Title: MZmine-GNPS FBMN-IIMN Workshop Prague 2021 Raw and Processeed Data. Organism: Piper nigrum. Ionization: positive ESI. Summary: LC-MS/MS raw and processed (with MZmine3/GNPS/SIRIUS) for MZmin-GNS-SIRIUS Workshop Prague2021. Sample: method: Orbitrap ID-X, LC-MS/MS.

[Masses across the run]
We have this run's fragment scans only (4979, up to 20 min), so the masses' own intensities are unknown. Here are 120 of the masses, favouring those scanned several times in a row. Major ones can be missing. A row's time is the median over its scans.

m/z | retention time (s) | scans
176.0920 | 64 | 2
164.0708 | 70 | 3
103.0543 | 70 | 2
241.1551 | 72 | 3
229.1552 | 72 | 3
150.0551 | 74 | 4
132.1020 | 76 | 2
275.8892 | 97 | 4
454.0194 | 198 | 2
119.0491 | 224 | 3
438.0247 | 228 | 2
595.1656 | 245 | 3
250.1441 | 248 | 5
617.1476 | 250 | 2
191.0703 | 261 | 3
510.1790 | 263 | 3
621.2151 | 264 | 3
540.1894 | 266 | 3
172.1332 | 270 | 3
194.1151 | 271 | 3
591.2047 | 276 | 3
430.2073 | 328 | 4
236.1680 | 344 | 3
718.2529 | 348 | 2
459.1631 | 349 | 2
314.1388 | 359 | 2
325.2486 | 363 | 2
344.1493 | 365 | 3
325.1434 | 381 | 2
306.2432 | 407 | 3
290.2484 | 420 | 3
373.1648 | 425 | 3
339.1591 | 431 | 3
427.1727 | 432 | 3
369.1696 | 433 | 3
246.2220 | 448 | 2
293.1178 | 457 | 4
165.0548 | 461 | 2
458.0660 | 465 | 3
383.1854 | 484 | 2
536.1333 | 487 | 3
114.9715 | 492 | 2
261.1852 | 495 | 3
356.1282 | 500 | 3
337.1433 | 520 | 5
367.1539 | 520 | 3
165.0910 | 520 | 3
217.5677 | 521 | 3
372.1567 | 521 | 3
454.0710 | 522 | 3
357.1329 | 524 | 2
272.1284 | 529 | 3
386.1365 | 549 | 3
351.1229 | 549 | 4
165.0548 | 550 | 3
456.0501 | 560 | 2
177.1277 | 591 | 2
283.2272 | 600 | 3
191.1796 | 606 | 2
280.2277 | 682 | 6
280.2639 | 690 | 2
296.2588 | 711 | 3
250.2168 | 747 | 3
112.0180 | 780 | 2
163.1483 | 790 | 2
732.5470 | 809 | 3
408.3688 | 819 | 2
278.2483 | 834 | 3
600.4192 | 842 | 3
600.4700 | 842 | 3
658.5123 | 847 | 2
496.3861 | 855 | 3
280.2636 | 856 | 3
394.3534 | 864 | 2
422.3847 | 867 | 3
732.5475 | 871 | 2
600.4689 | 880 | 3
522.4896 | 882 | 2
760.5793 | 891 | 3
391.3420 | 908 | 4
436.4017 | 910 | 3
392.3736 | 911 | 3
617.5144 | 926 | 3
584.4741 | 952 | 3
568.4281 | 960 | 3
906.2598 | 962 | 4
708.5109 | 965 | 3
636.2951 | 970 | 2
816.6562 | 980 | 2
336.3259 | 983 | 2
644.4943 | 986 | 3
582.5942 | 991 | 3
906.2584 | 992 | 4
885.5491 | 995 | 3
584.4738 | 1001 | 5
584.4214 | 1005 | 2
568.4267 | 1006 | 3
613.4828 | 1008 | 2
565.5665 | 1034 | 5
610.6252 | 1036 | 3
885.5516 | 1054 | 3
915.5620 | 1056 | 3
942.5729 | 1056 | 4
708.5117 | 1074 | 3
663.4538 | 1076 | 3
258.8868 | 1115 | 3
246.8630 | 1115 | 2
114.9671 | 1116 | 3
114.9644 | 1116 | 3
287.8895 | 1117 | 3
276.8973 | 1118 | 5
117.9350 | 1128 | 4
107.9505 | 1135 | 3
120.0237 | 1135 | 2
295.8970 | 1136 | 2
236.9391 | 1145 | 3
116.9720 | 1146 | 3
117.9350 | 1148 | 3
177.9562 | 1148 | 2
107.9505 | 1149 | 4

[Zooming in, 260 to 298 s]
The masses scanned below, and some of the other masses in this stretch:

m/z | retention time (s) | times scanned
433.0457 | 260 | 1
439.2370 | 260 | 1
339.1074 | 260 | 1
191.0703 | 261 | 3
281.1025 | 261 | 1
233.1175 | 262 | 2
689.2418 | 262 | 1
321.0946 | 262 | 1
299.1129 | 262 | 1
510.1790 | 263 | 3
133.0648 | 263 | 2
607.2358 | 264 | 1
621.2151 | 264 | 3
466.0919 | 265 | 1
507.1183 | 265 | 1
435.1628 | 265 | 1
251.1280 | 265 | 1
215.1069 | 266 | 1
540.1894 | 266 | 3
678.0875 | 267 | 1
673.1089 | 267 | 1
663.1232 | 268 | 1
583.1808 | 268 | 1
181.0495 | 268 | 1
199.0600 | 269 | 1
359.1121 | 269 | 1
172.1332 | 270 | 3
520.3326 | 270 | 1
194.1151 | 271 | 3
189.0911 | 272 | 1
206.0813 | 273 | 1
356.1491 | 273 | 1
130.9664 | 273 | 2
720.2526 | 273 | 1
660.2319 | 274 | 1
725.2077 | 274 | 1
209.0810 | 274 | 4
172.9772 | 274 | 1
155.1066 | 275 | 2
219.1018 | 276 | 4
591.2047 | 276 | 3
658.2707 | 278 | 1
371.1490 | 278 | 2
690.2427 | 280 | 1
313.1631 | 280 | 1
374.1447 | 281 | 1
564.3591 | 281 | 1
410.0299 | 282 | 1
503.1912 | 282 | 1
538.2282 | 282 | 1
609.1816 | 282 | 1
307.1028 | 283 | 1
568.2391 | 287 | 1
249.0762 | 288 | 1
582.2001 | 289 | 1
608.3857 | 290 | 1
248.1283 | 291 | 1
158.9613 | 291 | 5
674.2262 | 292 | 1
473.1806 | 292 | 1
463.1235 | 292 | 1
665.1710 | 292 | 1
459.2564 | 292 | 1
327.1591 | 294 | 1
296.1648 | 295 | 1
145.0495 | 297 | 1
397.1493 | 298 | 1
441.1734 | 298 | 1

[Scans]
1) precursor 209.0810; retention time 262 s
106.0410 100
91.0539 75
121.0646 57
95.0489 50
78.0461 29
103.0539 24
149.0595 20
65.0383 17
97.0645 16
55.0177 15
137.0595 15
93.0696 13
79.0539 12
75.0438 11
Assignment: Ion formula C11H13O4+; adduct and structure open.
Annotated peaks:
55.0177 C3H3O+ (loss of C8H10O3)
65.0383 C5H5+ (loss of C6H8O4)
75.0438 C3H7O2+ (loss of C8H6O2)
78.0461 C6H6+•
79.0539 C6H7+ (loss of C5H6O4)
91.0539 C7H7+ (loss of C4H6O4)
93.0696 C7H9+ (loss of C4H4O4)
95.0489 C6H7O+ (loss of C5H6O3)
97.0645 C6H9O+ (loss of C5H4O3)
103.0539 C8H7+ (loss of C3H6O4)
106.0410 C7H6O+•
121.0646 C8H9O+ (loss of C3H4O3)
137.0595 C8H9O2+ (loss of C3H4O2)
149.0595 C9H9O2+ (loss of C2H4O2)

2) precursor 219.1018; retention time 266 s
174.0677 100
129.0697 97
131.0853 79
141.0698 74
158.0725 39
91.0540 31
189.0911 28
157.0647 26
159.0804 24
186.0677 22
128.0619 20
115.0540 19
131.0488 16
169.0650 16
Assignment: Ion formula C13H15O3+; adduct and structure open.
Annotated peaks:
91.0540 C7H7+ (loss of C6H8O3)
115.0540 C9H7+ (loss of C4H8O3)
128.0619 C10H8+•
129.0697 C10H9+ (loss of C3H6O3)
131.0488 C9H7O+ (loss of C4H8O2)
131.0853 C10H11+ (loss of C3H4O3)
141.0698 C11H9+ (loss of C2H6O3)
157.0647 C11H9O+ (loss of C2H6O2)
158.0725 C11H10O+•
159.0804 C11H11O+ (loss of C2H4O2)
169.0650 C12H9O+
174.0677 C11H10O2+•
186.0677 C12H10O2+•
189.0911 C12H13O2+ (loss of CH2O)

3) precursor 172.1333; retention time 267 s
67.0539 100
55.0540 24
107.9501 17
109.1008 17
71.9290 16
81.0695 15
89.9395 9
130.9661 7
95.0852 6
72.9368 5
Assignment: Ion formula C9H18NO2+; adduct and structure open.
Annotated peaks:
55.0540 C4H7+ (loss of C5H11NO2)
67.0539 C5H7+ (loss of C4H11NO2)
81.0695 C6H9+ (loss of C3H9NO2)
95.0852 C7H11+ (loss of C2H7NO2)
109.1008 C8H13+ (loss of CH5NO2)

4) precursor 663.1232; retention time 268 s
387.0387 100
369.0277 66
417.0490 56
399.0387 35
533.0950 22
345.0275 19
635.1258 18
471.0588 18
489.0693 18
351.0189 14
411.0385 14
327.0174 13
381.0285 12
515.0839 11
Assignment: Ranked ion formulas (unconfirmed): C20H32NaO23+ 0.22; C26H31O18S+ 0.12. Losses from the precursor: CO to 635.1258.

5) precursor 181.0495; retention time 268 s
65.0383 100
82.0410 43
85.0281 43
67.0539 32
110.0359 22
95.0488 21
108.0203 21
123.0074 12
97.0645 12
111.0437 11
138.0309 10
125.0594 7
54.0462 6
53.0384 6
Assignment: Ion formula C9H9O4+; adduct and structure open. Likely class: Benzene and substituted derivatives.
Annotated peaks:
53.0384 C4H5+ (loss of C5H4O4)
65.0383 C5H5+ (loss of C4H4O4)
67.0539 C5H7+ (loss of C4H2O4)
85.0281 C4H5O2+ (loss of C5H4O2)
95.0488 C6H7O+ (loss of C3H2O3)
97.0645 C6H9O+ (loss of C3O3)
108.0203 C6H4O2+•
110.0359 C6H6O2+•
111.0437 C6H7O2+ (loss of C3H2O2)
125.0594 C7H9O2+ (loss of C2O2)
138.0309 C7H6O3+•

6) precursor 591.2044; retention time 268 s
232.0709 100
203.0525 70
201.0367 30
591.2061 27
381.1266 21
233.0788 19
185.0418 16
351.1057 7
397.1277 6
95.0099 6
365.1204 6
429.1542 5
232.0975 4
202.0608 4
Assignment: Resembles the [M+Na]+ spectrum of a known compound (COc1ccc(C(OC2OC(CO)C(O)C(O)C2O)C(CO)Oc2ccc(C=CCO)cc2OC)cc1O, m/z 561.1942); the precursor differs by +CH2O. So [M+Na]+ of C27H36O13. The formula is firmer than the structure.
Annotated peaks:
185.0418 C6H10NaO5+
201.0367 C6H10NaO6+
203.0525 C6H12NaO6+
232.0709 C11H13NaO4+•
365.1204 C16H22NaO8+
591.2061 C27H36NaO13+ (precursor)

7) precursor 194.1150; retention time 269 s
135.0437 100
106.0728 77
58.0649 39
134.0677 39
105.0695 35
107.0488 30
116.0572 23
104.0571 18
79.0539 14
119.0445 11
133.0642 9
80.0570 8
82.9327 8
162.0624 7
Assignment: Ion formula C9H17NNaO2+; adduct and structure open. Another ion of the same compound would help confirm this. Some main peaks are unassigned, so the spectrum may be mixed.

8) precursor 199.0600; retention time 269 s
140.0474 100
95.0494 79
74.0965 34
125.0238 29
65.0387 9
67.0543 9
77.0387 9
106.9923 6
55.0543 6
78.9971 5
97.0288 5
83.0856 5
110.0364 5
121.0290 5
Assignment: Ion formula C9H11O5+; adduct and structure open. Another ion of the same compound would help confirm this.
Annotated peaks:
55.0543 C4H7+ (loss of C5H4O5)
65.0387 C5H5+ (loss of C4H6O5)
67.0543 C5H7+ (loss of C4H4O5)
77.0387 C6H5+ (loss of C3H6O5)
83.0856 C6H11+ (loss of C3O5)
95.0494 C6H7O+ (loss of C3H4O4)
97.0288 C5H5O2+ (loss of C4H6O3)
121.0290 C7H5O2+ (loss of C2H6O3)
125.0238 C6H5O3+ (loss of C3H6O2)
140.0474 C7H8O3+•

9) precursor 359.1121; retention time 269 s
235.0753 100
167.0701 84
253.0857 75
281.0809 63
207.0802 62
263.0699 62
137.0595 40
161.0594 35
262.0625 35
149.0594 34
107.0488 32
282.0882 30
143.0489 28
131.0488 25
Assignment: Ion formula probably C19H19O7+.
Annotated peaks:
107.0488 C7H7O+
131.0488 C9H7O+
137.0595 C8H9O2+
143.0489 C10H7O+
149.0594 C9H9O2+
161.0594 C10H9O2+ (loss of C9H10O5)
167.0701 C9H11O3+ (loss of C10H8O4)
207.0802 C15H11O+ (loss of C4H8O6)
235.0753 C16H11O2+ (loss of C3H8O5)
253.0857 C16H13O3+ (loss of C3H6O4)
262.0625 C17H10O3+•
263.0699 C17H11O3+
281.0809 C17H13O4+ (loss of C2H6O3)
282.0882 C17H14O4+•

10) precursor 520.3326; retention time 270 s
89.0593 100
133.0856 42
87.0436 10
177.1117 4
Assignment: [M+NH4]+ of undecaethylene glycol (C22H46O12); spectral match. OCCOCCOCCOCCOCCOCCOCCOCCOCCOCCOCCO. Class: Organooxygen compounds.
Annotated peaks:
87.0436 C4H7O2+
89.0593 C4H9O2+ from *CCOCCO
133.0856 C6H13O3+ from *CCOCCOCCO
177.1117 C8H17O4+ from *CCOCCOCCOCCO

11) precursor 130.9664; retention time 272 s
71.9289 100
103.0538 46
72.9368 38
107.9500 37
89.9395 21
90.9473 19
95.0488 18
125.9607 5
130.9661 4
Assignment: Reads as inorganic or metal-containing ion.

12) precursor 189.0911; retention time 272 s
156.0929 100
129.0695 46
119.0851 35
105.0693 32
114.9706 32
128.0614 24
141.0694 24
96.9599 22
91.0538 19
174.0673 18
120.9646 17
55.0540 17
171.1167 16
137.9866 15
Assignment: Ion formula C12H13O2+; adduct and structure open.
Annotated peaks:
55.0540 C4H7+ (loss of C8H6O2)
91.0538 C7H7+ (loss of C5H6O2)
105.0693 C8H9+ (loss of C4H4O2)
119.0851 C9H11+ (loss of C3H2O2)
128.0614 C10H8+•
129.0695 C10H9+ (loss of C2H4O2)
141.0694 C11H9+ (loss of CH4O2)
174.0673 C11H10O2+•

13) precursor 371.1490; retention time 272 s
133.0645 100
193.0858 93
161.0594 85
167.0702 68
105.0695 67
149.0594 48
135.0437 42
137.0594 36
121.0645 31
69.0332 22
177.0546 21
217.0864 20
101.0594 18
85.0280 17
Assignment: Ion formula C21H23O6+; adduct and structure open.
Annotated peaks:
69.0332 C4H5O+
85.0280 C4H5O2+
101.0594 C5H9O2+
105.0695 C8H9+
121.0645 C8H9O+
133.0645 C9H9O+
135.0437 C8H7O2+
137.0594 C8H9O2+
149.0594 C9H9O2+
161.0594 C10H9O2+
167.0702 C9H11O3+
177.0546 C10H9O3+ (loss of C11H14O3)
193.0858 C11H13O3+ (loss of C10H10O3)

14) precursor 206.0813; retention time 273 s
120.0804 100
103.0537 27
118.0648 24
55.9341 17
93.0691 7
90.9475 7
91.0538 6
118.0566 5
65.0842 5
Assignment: Ion formula C11H12NO3+; adduct and structure open.
Annotated peaks:
91.0538 C7H7+ (loss of C4H5NO3)
93.0691 C7H9+ (loss of C4H3NO3)
103.0537 C8H7+ (loss of C3H5NO3)
118.0648 C8H8N+ (loss of C3H4O3)
120.0804 C8H10N+ (loss of C3H2O3)
Candidates for C11H11NO3 [M+H]+, with the chance of each:
3-(2,3-dihydroindol-1-yl)-3-oxopropanoic acid, O=C(O)CC(=O)N1CCc2ccccc21: 0.12
O=C(O)CC(=O)NC=Cc1ccccc1 (in silico): 0.03
other: 0.85

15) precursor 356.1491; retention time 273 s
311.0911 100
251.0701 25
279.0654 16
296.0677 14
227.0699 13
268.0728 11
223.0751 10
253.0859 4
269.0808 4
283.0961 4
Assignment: Ion formula C20H22NO5+; adduct and structure open.
Annotated peaks:
223.0751 C15H11O2+ (loss of C5H11NO3)
227.0699 C14H11O3+ (loss of C6H11NO2)
251.0701 C16H11O3+ (loss of C4H11NO2)
253.0859 C16H13O3+ (loss of C4H9NO2)
268.0728 C16H12O4+•
269.0808 C16H13O4+ (loss of C4H9NO)
279.0654 C17H11O4+
283.0961 C17H15O4+ (loss of C3H7NO)
296.0677 C17H12O5+•
311.0911 C18H15O5+ (loss of C2H7N)

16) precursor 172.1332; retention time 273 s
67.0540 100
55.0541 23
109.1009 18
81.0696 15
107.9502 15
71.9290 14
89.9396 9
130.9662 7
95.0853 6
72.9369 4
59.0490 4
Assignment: Ion formula C9H18NO2+; adduct and structure open.
Annotated peaks:
55.0541 C4H7+ (loss of C5H11NO2)
59.0490 C3H7O+ (loss of C6H11NO)
67.0540 C5H7+ (loss of C4H11NO2)
81.0696 C6H9+ (loss of C3H9NO2)
95.0853 C7H11+ (loss of C2H7NO2)
109.1009 C8H13+ (loss of CH5NO2)

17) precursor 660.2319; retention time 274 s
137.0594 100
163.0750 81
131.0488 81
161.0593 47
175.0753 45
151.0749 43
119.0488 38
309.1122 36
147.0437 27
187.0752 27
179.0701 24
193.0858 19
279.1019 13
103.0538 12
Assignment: Ranked ion formulas (unconfirmed): C23H43NNaO19+ 0.08. Fragments with one fitting formula: 103.0538 C8H7+.

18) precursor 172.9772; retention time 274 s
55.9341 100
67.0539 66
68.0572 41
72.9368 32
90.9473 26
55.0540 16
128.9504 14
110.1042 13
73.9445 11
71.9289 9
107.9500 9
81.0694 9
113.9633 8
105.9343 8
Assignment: Likely iron adduct ion: FeC4H7NO3+.

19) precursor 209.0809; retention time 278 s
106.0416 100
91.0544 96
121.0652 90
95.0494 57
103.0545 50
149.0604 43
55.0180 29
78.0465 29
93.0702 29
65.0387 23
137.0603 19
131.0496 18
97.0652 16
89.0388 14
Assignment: Ion formula C11H13O4+; adduct and structure open.
Annotated peaks:
55.0180 C3H3O+ (loss of C8H10O3)
65.0387 C5H5+ (loss of C6H8O4)
78.0465 C6H6+•
89.0388 C7H5+ (loss of C4H8O4)
91.0544 C7H7+ (loss of C4H6O4)
93.0702 C7H9+ (loss of C4H4O4)
95.0494 C6H7O+ (loss of C5H6O3)
97.0652 C6H9O+ (loss of C5H4O3)
103.0545 C8H7+ (loss of C3H6O4)
106.0416 C7H6O+•
121.0652 C8H9O+ (loss of C3H4O3)
131.0496 C9H7O+ (loss of C2H6O3)

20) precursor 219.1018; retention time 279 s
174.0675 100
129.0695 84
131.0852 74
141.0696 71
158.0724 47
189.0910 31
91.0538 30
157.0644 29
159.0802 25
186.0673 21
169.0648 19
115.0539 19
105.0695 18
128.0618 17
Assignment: Ion formula C13H15O3+; adduct and structure open. Possibly formed in the source.
Annotated peaks:
91.0538 C7H7+ (loss of C6H8O3)
105.0695 C8H9+ (loss of C5H6O3)
115.0539 C9H7+ (loss of C4H8O3)
128.0618 C10H8+•
129.0695 C10H9+ (loss of C3H6O3)
131.0852 C10H11+ (loss of C3H4O3)
141.0696 C11H9+ (loss of C2H6O3)
157.0644 C11H9O+ (loss of C2H6O2)
158.0724 C11H10O+•
159.0802 C11H11O+ (loss of C2H4O2)
169.0648 C12H9O+
174.0675 C11H10O2+•
186.0673 C12H10O2+•
189.0910 C12H13O2+ (loss of CH2O)

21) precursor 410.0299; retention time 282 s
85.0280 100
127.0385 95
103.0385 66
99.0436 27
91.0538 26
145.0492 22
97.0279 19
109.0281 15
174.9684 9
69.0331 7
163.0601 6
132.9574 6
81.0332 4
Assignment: Ranked ion formulas (unconfirmed): C15H12N3O9S+ 0.18. Fragments with one fitting formula: 145.0492 C6H9O4+, 127.0385 C6H7O3+, 109.0281 C6H5O2+, 103.0385 C4H7O3+, 99.0436 C5H7O2+, 97.0279 C5H5O2+, 91.0538 C7H7+, 85.0280 C4H5O2+, 69.0331 C4H5O+. Possible markers: 91.0538 (benzyl or tropylium).

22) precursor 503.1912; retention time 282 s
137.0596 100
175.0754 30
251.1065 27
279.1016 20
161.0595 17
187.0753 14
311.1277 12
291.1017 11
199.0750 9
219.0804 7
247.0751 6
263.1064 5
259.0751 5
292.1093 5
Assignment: Dehydrodiconiferyl alcohol 4-O-beta-D-glucopyranoside, C26H32O11, [M+H-H2O]+, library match (level 2). SMILES OC1C(CO)OC(Oc2ccc(C3Oc4c(OC)cc(C=CCO)cc4C3CO)cc2OC)C(O)C1O Stereochemistry is not determined.
Annotated peaks:
137.0596 C8H9O2+
161.0595 C10H9O2+
175.0754 C11H11O2+
187.0753 C12H11O2+
199.0750 C13H11O2+
219.0804 C16H11O+
247.0751 C17H11O2+
251.1065 C17H15O2+
259.0751 C18H11O2+
263.1064 C18H15O2+
279.1016 C18H15O3+
291.1017 C19H15O3+
311.1277 C19H19O4+ (loss of C7H12O6)

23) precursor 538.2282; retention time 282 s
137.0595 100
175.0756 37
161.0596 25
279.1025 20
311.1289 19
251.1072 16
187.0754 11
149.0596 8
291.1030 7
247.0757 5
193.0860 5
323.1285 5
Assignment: Appears at about the same time as scan 22, and together they fit one molecule, C26H32O11, as [M+H-H2O]+ there and [M+NH4]+ here. That would make the ion C26H36NO11+.
Annotated peaks:
137.0595 C8H9O2+
149.0596 C9H9O2+
161.0596 C10H9O2+
175.0756 C11H11O2+
187.0754 C12H11O2+
193.0860 C11H13O3+
279.1025 C21H13N+•

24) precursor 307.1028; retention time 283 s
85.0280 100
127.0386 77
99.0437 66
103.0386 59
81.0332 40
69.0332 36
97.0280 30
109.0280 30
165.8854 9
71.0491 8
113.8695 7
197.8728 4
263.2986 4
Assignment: Ion formula C12H19O9+; adduct and structure open.
Annotated peaks:
69.0332 C4H5O+
71.0491 C4H7O+
81.0332 C5H5O+
85.0280 C4H5O2+
97.0280 C5H5O2+
99.0437 C5H7O2+
103.0386 C4H7O3+
109.0280 C6H5O2+ (loss of C6H14O7)
127.0386 C6H7O3+ (loss of C6H12O6)

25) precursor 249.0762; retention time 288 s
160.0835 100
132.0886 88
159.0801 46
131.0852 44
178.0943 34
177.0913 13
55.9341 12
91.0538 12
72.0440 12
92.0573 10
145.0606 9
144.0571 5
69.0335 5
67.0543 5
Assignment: Fragments with one fitting formula: 145.0606 C5H9N2O3+, 131.0852 C10H11+, 91.0538 C7H7+, 72.0440 C3H6NO+, 69.0335 C4H5O+.

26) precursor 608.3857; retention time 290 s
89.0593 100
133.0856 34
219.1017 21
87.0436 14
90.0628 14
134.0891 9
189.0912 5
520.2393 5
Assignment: HO-PEG13-OH, OCCOCCOCCOCCOCCOCCOCCOCCOCCOCCOCCOCCOCCO; C26H54O14, [M+NH4]+. No standard was run.
Annotated peaks:
87.0436 C4H7O2+
89.0593 C4H9O2+ from *CCOCCO
133.0856 C6H13O3+ from *CCOCCOCCO
189.0912 C12H13O2+
219.1017 C13H15O3+
Candidates for C26H54O14 [M+NH4]+, with the chance of each:
HO-PEG13-OH, OCCOCCOCCOCCOCCOCCOCCOCCOCCOCCOCCOCCOCCO: 0.94
other: 0.06

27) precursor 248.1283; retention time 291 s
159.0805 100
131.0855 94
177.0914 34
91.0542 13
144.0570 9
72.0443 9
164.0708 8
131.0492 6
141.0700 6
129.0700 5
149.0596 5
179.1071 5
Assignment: Ion formula C14H18NO3+; adduct and structure open. Likely class: Tetrahydroisoquinolines.
Annotated peaks:
72.0443 C3H6NO+ (loss of C11H12O2)
91.0542 C7H7+ (loss of C7H11NO3)
129.0700 C10H9+ (loss of C4H9NO3)
131.0492 C9H7O+ (loss of C5H11NO2)
131.0855 C10H11+ (loss of C4H7NO3)
141.0700 C11H9+ (loss of C3H9NO3)
149.0596 C9H9O2+ (loss of C5H9NO)
159.0805 C11H11O+ (loss of C3H7NO2)
164.0708 C9H10NO2+ (loss of C5H8O)
177.0914 C11H13O2+ (loss of C3H5NO)
179.1071 C11H15O2+ (loss of C3H3NO)

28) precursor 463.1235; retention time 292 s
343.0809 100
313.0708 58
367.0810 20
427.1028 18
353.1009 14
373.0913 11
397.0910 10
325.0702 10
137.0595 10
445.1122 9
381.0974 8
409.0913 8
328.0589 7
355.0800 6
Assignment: Ion formula C22H23O11+; adduct and structure open. Likely class: Flavonoids.
Annotated peaks:
137.0595 C8H9O2+
313.0708 C17H13O6+ (loss of C5H10O5)
325.0702 C18H13O6+ (loss of C4H10O5)
343.0809 C18H15O7+ (loss of C4H8O4)
353.1009 C20H17O6+ (loss of C2H6O5)
355.0800 C19H15O7+ (loss of C3H8O4)
367.0810 C20H15O7+
373.0913 C19H17O8+ (loss of C3H6O3)
397.0910 C21H17O8+
409.0913 C22H17O8+ (loss of 3 H2O)
427.1028 C22H19O9+ (loss of 2 H2O)
445.1122 C22H21O10+ (loss of H2O)

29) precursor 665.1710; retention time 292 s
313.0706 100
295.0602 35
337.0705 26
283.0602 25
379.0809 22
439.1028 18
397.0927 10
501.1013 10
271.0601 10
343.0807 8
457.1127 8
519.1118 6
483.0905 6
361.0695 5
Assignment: Ion C30H33O17+, likely [M+H]+ of C30H32O17; structure open.
Annotated peaks:
271.0601 C15H11O5+
283.0602 C16H11O5+
295.0602 C17H11O5+
313.0706 C17H13O6+
337.0705 C19H13O6+
343.0807 C18H15O7+
361.0695 C21H13O6+
379.0809 C21H15O7+
439.1028 C23H19O9+
457.1127 C23H21O10+
483.0905 C24H19O11+ (loss of C6H14O6)
501.1013 C24H21O12+ (loss of C6H12O5)
519.1118 C24H23O13+ (loss of C6H10O4)
Candidates for C30H32O17 [M+H]+, with the chance of each:
CC1OC(OC2C(c3c(O)cc(O)c4c(=O)cc(-c5ccc(O)cc5)oc34)OC(COC(=O)CC(=O)O)C(O)C2O)C(O)C(O)C1O (in silico): 0.19
other: 0.81

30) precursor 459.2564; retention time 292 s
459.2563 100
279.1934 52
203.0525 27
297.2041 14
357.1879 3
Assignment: Ion C21H40NaO9+, likely [M+Na]+ of C21H40O9; structure open. Likely class: Fatty Acyls.
Annotated peaks:
203.0525 C6H12NaO6+
279.1934 C15H28NaO3+ (loss of C6H12O6)
297.2041 C17H29O4+
357.1879 C16H30NaO7+ (loss of C5H10O2)
459.2563 C21H40NaO9+ (precursor)

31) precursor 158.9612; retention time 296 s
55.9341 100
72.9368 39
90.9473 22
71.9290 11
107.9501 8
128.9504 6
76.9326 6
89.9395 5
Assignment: Reads as inorganic or metal-containing ion.

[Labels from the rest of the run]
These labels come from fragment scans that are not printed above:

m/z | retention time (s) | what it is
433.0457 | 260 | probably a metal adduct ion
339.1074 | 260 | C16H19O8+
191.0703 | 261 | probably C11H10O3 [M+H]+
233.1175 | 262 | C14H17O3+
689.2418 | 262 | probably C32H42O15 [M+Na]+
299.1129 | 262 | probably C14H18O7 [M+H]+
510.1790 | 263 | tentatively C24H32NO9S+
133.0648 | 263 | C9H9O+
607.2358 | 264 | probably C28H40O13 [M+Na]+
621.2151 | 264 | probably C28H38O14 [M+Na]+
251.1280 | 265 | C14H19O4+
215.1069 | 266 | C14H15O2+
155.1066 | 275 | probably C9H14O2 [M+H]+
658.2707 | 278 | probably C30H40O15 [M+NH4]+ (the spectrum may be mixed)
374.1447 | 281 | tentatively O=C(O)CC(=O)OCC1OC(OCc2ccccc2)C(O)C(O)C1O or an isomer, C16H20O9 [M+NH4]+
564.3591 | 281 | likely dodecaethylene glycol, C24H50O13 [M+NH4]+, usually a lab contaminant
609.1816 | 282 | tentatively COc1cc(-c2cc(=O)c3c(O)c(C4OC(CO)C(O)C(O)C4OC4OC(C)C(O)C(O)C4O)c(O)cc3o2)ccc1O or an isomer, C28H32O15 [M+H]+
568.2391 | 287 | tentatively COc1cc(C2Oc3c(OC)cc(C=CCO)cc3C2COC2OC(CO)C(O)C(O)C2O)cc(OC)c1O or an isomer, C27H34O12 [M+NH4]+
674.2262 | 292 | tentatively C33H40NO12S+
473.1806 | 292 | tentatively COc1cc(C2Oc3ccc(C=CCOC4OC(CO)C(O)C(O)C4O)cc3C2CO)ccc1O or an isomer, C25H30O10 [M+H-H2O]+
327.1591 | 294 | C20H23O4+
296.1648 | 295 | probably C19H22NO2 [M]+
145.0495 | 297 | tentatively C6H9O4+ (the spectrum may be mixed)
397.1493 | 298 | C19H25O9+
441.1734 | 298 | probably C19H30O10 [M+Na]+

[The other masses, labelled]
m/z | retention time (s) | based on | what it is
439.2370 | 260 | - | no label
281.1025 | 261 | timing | probably [M+H-H2O]+ of the molecule that gives 299.1129 (C14H18O7)
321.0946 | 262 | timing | probably [M+Na]+ of the molecule that gives 299.1129 (C14H18O7)
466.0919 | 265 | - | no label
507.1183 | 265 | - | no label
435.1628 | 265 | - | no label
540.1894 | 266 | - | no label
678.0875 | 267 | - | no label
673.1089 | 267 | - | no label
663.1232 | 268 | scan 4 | no label
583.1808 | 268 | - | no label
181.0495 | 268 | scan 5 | C9H9O4+
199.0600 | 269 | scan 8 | probably C9H11O5+
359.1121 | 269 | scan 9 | tentatively C19H19O7+
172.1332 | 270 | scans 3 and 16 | C9H18NO2+
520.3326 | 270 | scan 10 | putatively undecaethylene glycol, C22H46O12 [M+NH4]+, usually a lab contaminant
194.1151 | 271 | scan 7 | probably C9H17NNaO2+ (the spectrum may be mixed)
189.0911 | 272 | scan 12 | C12H13O2+
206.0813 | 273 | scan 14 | C11H12NO3+
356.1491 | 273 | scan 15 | C20H22NO5+
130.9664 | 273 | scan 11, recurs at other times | probably an inorganic or metal-containing ion (perhaps background, or a peak's tail)
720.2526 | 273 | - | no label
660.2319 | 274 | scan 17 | no label
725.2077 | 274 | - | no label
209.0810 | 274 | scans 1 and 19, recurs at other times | C11H13O4+ (perhaps background, or a peak's tail)
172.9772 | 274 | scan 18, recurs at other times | probably an iron adduct ion (perhaps background, or a peak's tail)
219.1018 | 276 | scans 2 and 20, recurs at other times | C13H15O3+ (perhaps background, or a peak's tail)
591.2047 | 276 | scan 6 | probably C27H36O13 [M+Na]+
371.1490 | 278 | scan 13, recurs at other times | C21H23O6+ (perhaps background, or a peak's tail)
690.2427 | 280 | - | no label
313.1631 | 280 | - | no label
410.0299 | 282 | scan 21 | no label
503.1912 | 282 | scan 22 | putatively Dehydrodiconiferyl alcohol 4-O-beta-D-glucopyranoside or an isomer, C26H32O11 [M+H-H2O]+
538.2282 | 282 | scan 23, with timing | probably [M+NH4]+ of the molecule that gives 503.1912 (C26H32O11)
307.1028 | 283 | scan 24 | C12H19O9+
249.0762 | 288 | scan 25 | no label
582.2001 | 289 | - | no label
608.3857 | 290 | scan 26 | HO-PEG13-OH, C26H54O14 [M+NH4]+, usually a lab contaminant
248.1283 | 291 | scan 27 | C14H18NO3+
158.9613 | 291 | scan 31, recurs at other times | probably an inorganic or metal-containing ion (perhaps background, or a peak's tail)
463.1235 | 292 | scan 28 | C22H23O11+
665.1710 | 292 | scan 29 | probably C30H32O17 [M+H]+
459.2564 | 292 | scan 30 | probably C21H40O9 [M+Na]+

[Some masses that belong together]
- At 262 s, 3 masses probably come from one molecule, C14H18O7: 299.1129 [M+H]+, 321.0946 [M+Na]+ and 281.1025 [M+H-H2O]+.
- At 282 s, 2 masses probably come from one molecule, putatively Dehydrodiconiferyl alcohol 4-O-beta-D-glucopyranoside or an isomer (C26H32O11): 503.1912 [M+H-H2O]+ and 538.2282 [M+NH4]+.